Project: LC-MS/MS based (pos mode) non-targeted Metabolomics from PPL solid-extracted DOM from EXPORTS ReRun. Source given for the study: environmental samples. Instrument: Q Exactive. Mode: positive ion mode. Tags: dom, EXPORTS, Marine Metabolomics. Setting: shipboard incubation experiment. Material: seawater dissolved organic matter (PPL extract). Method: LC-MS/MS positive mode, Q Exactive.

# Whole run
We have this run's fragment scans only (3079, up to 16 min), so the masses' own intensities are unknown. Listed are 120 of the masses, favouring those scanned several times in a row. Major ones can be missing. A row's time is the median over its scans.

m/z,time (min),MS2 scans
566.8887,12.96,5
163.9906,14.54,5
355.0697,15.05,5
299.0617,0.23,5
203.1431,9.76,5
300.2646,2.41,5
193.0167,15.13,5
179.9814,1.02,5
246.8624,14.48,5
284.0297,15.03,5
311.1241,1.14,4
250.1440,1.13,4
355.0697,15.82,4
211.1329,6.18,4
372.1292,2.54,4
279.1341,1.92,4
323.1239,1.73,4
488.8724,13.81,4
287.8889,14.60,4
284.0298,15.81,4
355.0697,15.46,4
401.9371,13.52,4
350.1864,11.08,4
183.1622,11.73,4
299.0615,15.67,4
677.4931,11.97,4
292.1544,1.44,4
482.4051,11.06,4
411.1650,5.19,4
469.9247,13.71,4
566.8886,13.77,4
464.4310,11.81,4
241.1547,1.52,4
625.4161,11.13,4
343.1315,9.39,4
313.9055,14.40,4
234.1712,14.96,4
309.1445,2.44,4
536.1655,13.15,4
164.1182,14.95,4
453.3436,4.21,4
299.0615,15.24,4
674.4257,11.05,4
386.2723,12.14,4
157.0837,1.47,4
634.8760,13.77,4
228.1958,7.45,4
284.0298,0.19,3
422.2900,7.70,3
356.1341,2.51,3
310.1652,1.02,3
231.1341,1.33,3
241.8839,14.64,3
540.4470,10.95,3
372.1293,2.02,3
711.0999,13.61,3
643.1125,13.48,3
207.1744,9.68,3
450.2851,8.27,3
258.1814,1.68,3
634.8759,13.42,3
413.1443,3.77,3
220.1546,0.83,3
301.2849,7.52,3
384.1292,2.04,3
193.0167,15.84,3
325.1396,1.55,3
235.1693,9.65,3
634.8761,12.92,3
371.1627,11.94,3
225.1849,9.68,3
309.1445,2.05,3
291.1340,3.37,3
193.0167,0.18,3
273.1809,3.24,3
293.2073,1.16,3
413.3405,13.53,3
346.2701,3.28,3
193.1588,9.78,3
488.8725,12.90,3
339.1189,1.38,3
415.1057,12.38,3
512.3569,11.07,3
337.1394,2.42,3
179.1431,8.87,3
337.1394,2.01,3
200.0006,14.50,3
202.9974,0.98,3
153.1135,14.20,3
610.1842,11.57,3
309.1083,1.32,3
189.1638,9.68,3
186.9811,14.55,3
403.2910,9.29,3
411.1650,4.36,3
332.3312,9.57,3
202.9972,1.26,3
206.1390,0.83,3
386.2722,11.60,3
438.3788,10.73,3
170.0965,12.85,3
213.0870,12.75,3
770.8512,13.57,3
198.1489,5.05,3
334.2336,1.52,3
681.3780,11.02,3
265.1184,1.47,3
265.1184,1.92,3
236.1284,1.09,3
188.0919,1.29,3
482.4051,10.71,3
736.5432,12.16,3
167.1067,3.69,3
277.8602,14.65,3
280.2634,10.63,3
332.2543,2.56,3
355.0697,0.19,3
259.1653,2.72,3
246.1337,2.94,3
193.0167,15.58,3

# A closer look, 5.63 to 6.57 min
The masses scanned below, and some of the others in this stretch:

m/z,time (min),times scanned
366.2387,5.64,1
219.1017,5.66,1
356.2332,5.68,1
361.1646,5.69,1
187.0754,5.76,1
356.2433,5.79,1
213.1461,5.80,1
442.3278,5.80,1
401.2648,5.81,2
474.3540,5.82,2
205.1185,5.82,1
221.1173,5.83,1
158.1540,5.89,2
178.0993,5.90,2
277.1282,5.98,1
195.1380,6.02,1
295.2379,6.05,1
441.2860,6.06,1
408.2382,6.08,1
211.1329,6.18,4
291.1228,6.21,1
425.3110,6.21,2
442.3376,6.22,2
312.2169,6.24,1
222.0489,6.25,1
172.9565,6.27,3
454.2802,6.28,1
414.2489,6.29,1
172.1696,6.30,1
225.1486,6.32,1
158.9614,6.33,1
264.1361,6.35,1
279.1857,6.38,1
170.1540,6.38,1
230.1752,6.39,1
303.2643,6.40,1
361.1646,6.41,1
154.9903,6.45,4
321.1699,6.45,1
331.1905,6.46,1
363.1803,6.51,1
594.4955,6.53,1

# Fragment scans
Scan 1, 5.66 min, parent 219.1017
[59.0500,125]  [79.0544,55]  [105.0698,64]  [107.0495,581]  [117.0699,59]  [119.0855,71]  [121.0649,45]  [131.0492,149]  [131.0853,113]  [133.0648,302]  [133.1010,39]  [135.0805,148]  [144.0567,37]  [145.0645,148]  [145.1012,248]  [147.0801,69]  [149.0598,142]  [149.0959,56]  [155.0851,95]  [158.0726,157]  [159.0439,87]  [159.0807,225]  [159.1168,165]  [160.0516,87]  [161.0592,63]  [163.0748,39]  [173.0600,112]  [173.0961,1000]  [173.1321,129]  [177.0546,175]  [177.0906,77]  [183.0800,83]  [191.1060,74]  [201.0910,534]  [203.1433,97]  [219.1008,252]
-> The ion is C13H15O3+.
Peak formulas, by exact mass:
59.0500 = C3H7O+
79.0544 = C6H7+
105.0698 = C8H9+
107.0495 = C7H7O+
117.0699 = C9H9+
119.0855 = C9H11+
121.0649 = C8H9O+ loss of C5H6O2
131.0492 = C9H7O+ loss of C4H8O2
131.0853 = C10H11+ loss of C3H4O3
133.0648 = C9H9O+ loss of C4H6O2
135.0805 = C9H11O+ loss of C4H4O2
145.0645 = C10H9O+ loss of C3H6O2
145.1012 = C11H13+ loss of C2H2O3
147.0801 = C10H11O+ loss of C3H4O2
149.0598 = C9H9O2+ loss of C4H6O
149.0959 = C10H13O+ loss of C3H2O2
155.0851 = C12H11+ loss of CH2O2 + H2O
158.0726 = C11H10O+•
159.0439 = C10H7O2+ loss of C3H8O
159.0807 = C11H11O+ loss of C2H4O2
161.0592 = C10H9O2+ loss of C3H6O
173.0600 = C11H9O2+ loss of C2H6O
173.0961 = C12H13O+ loss of CH2O2
177.0546 = C10H9O3+ loss of C3H6
177.0906 = C11H13O2+ loss of C2H2O
183.0800 = C13H11O+ loss of 2 H2O
201.0910 = C13H13O2+ loss of H2O
219.1008 = C13H15O3+ (precursor)

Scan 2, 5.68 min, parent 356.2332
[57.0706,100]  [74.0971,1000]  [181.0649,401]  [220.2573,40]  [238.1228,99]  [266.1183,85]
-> Level 4: C21H29N3O2 | [M+H]+.
Peak formulas, by exact mass:
57.0706 = C4H9+
74.0971 = C4H12N+
181.0649 = C13H9O+
238.1228 = C16H16NO+

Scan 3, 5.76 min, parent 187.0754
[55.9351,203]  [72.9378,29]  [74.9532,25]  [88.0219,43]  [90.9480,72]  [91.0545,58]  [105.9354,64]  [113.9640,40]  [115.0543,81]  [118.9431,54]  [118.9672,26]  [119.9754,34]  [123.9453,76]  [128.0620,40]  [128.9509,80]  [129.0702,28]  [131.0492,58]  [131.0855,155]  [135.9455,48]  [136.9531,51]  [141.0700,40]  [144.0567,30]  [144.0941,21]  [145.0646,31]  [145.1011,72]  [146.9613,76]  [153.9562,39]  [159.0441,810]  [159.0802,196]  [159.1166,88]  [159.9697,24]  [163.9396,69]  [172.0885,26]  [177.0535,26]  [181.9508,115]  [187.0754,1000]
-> The ion is C12H11O2+.
Peak formulas, by exact mass:
91.0545 = C7H7+ loss of C5H4O2
115.0543 = C9H7+ loss of C3H4O2
131.0492 = C9H7O+ loss of C3H4O
131.0855 = C10H11+ loss of C2O2
141.0700 = C11H9+ loss of CH2O2
159.0441 = C10H7O2+ loss of C2H4
159.0802 = C11H11O+ loss of CO
187.0754 = C12H11O2+ (precursor)

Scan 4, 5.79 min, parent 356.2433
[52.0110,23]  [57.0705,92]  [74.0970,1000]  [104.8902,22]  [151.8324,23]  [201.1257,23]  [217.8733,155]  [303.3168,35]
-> The ion is C19H34NO5+.
Peak formulas, by exact mass:
57.0705 = C4H9+
74.0970 = C4H12N+

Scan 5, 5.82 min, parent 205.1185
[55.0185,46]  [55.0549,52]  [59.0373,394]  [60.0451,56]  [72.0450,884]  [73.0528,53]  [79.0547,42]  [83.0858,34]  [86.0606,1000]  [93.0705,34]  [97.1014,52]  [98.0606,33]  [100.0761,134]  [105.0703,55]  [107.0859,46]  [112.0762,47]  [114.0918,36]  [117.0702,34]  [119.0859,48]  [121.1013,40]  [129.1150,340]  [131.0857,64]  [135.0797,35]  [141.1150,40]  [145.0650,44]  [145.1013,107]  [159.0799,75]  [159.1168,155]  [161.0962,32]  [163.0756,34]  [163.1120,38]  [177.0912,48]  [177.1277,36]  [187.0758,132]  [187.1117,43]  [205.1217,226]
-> Ion C8H17N2O4+, likely [M+H]+ of C8H16N2O4; structure open.
Possible structures for C8H16N2O4 [M+H]+ (probability):
37% (8-amino-8-oxooctyl) nitrate, NC(=O)CCCCCCCO[N+](=O)[O-]
63% something else
Peak formulas, by exact mass:
55.0185 = C3H3O+
55.0549 = C4H7+
60.0451 = C2H6NO+
72.0450 = C3H6NO+
79.0547 = C6H7+
86.0606 = C4H8NO+
97.1014 = C7H13+
100.0761 = C5H10NO+
112.0762 = C6H10NO+ loss of C2H7NO3

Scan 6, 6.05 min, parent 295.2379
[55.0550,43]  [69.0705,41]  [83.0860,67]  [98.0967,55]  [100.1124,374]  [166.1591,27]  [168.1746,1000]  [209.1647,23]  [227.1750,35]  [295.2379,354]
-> The ion is C17H31N2O2+.
Peak formulas, by exact mass:
55.0550 = C4H7+
69.0705 = C5H9+
83.0860 = C6H11+
98.0967 = C6H12N+
100.1124 = C6H14N+
168.1746 = C11H22N+
295.2379 = C17H31N2O2+ (precursor)

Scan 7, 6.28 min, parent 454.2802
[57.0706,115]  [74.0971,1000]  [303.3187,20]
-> Ion formula probably C24H40NO7+. Another ion of the same compound would help confirm this.
Peak formulas, by exact mass:
57.0706 = C4H9+
74.0971 = C4H12N+

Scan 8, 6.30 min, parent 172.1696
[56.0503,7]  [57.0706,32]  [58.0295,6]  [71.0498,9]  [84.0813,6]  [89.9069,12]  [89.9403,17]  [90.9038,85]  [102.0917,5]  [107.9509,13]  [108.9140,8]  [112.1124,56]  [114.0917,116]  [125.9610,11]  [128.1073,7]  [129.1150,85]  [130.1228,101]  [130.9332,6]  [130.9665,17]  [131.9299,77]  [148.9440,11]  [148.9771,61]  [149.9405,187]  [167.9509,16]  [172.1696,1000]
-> Ion C10H22NO+, likely [M+H]+ of C10H21NO; structure open.

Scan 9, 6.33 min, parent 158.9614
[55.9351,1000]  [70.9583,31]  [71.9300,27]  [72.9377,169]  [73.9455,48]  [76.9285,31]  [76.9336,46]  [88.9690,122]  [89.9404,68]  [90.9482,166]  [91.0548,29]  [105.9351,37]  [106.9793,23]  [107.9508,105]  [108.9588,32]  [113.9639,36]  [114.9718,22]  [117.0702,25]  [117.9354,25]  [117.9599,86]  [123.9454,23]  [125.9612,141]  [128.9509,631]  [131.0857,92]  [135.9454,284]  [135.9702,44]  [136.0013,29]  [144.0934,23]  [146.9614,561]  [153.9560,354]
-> Reads as salt cluster ion.

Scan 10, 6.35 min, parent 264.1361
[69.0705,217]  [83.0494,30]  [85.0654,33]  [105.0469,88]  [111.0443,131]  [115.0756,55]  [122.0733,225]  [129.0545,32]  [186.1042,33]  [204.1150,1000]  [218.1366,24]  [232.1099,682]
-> Ion formula probably C12H23ClNO3+.
Peak formulas, by exact mass:
69.0705 = C5H9+
105.0469 = C5H10Cl+
111.0443 = C6H7O2+
115.0756 = C6H11O2+
122.0733 = C5H13ClN+
204.1150 = C10H19ClNO+ loss of C2H4O2
232.1099 = C11H19ClNO2+ loss of CH4O

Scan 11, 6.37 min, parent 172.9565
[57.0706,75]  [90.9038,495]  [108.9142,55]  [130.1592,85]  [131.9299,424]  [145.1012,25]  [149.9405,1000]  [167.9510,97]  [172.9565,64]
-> Reads as inorganic or metal-containing ion.

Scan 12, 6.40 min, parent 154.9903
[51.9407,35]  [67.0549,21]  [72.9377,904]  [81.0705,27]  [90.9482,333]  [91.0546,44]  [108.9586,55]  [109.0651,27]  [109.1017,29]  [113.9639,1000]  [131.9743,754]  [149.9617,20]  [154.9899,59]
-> Reads as inorganic or metal-containing ion.

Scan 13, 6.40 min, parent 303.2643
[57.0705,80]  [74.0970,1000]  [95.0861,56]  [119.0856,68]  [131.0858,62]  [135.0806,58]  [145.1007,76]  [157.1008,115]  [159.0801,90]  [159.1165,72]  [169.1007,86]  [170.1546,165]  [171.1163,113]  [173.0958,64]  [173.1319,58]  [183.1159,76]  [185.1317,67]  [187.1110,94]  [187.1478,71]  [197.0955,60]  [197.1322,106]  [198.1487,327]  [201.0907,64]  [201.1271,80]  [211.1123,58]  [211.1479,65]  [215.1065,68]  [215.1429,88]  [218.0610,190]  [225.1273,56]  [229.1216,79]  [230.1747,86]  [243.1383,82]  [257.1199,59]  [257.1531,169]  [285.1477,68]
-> Ion formula probably C16H35N2O3+. Another ion of the same compound would help confirm this.
Peak formulas, by exact mass:
57.0705 = C4H9+
74.0970 = C4H12N+
95.0861 = C7H11+
119.0856 = C9H11+
131.0858 = C10H11+
135.0806 = C9H11O+
145.1007 = C11H13+
157.1008 = C12H13+
159.1165 = C12H15+
170.1546 = C10H20NO+
230.1747 = C12H24NO3+ loss of C4H11N

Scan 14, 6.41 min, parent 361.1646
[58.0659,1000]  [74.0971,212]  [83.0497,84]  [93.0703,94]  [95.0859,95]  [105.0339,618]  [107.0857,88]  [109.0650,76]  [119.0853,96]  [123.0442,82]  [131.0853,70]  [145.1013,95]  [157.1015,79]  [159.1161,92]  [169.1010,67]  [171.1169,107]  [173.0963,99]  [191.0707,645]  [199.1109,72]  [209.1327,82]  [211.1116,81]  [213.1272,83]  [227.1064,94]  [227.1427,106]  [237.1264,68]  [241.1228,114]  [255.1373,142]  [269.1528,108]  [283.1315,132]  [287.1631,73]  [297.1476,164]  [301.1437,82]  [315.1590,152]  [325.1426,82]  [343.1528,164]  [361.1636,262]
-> The ion is C20H25O6+.

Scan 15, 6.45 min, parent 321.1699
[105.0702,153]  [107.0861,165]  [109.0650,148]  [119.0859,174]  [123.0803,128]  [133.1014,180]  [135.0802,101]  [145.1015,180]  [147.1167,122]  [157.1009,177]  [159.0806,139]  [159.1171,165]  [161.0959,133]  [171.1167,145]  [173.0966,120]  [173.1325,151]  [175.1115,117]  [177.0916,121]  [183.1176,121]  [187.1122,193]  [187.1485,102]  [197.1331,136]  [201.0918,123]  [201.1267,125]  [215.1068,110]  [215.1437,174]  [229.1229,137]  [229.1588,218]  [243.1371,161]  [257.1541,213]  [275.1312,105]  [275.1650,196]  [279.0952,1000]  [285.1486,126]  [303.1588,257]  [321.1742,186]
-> Ion C18H25O5+, likely [M+H]+ of C18H24O5; structure open.
Peak formulas, by exact mass:
105.0702 = C8H9+
107.0861 = C8H11+
109.0650 = C7H9O+
119.0859 = C9H11+
123.0803 = C8H11O+
133.1014 = C10H13+
135.0802 = C9H11O+
145.1015 = C11H13+
147.1167 = C11H15+
157.1009 = C12H13+
159.0806 = C11H11O+
159.1171 = C12H15+
161.0959 = C11H13O+
171.1167 = C13H15+
173.0966 = C12H13O+
173.1325 = C13H17+
175.1115 = C12H15O+
177.0916 = C11H13O2+
183.1176 = C14H15+
187.1122 = C13H15O+
187.1485 = C14H19+
197.1331 = C15H17+
201.0918 = C13H13O2+
215.1068 = C14H15O2+
215.1437 = C15H19O+
229.1229 = C15H17O2+ loss of C3H8O3
229.1588 = C16H21O+ loss of C2H4O4
257.1541 = C17H21O2+ loss of CH2O2 + H2O
275.1650 = C17H23O3+ loss of CH2O2
285.1486 = C18H21O3+ loss of 2 H2O
321.1742 = C18H25O5+ (precursor)

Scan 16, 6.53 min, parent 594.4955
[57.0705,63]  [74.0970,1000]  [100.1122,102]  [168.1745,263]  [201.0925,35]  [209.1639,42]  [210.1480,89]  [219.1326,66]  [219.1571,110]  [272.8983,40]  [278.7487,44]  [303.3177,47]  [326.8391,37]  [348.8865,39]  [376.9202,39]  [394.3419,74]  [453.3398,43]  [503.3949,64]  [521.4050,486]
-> By mass alone: 100.1122 C6H14N+, 74.0970 C4H12N+. Candidate ion formulas, none certain: C32H68NO8+ 0.11.

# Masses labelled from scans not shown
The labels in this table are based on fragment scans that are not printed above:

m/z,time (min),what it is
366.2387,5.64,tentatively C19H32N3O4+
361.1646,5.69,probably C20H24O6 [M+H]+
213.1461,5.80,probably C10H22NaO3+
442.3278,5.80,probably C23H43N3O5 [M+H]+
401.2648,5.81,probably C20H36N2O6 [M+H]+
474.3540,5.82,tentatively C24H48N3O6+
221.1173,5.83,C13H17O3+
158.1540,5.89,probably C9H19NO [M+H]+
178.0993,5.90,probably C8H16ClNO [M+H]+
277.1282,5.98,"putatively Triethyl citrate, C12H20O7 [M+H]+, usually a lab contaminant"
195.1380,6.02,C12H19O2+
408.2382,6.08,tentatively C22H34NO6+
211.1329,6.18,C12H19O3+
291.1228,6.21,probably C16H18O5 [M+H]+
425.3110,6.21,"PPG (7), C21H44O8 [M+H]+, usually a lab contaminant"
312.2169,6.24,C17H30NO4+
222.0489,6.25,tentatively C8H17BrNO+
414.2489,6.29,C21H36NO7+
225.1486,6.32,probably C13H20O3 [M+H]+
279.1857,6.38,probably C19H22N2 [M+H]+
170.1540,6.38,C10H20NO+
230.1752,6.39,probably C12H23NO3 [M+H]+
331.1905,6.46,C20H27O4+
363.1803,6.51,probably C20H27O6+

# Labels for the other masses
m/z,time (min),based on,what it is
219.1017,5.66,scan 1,C13H15O3+
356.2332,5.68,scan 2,probably C21H29N3O2 [M+H]+
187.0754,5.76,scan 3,C12H11O2+
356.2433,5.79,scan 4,C19H34NO5+
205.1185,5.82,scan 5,probably C8H16N2O4 [M+H]+
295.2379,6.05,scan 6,C17H31N2O2+
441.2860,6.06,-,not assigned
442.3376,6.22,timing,"probably [M+NH4]+ of the molecule that gives 425.3110 (PPG (7)), usually a lab contaminant"
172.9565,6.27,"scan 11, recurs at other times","probably an inorganic or metal-containing ion (perhaps background, or a peak's tail)"
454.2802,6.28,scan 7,tentatively C24H40NO7+
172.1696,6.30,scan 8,probably C10H21NO [M+H]+
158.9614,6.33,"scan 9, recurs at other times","probably a salt cluster ion (perhaps background, or a peak's tail)"
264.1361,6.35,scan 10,tentatively C12H23ClNO3+
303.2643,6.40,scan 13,tentatively C16H35N2O3+
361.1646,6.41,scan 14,probably C20H25O6+
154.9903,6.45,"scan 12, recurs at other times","probably an inorganic or metal-containing ion (perhaps background, or a peak's tail)"
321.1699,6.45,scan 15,probably C18H24O5 [M+H]+
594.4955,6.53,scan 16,not assigned

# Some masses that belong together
- At 6.21 min, 2 masses probably come from one molecule, PPG (7) (C21H44O8), usually a lab contaminant: 425.3110 [M+H]+ and 442.3376 [M+NH4]+.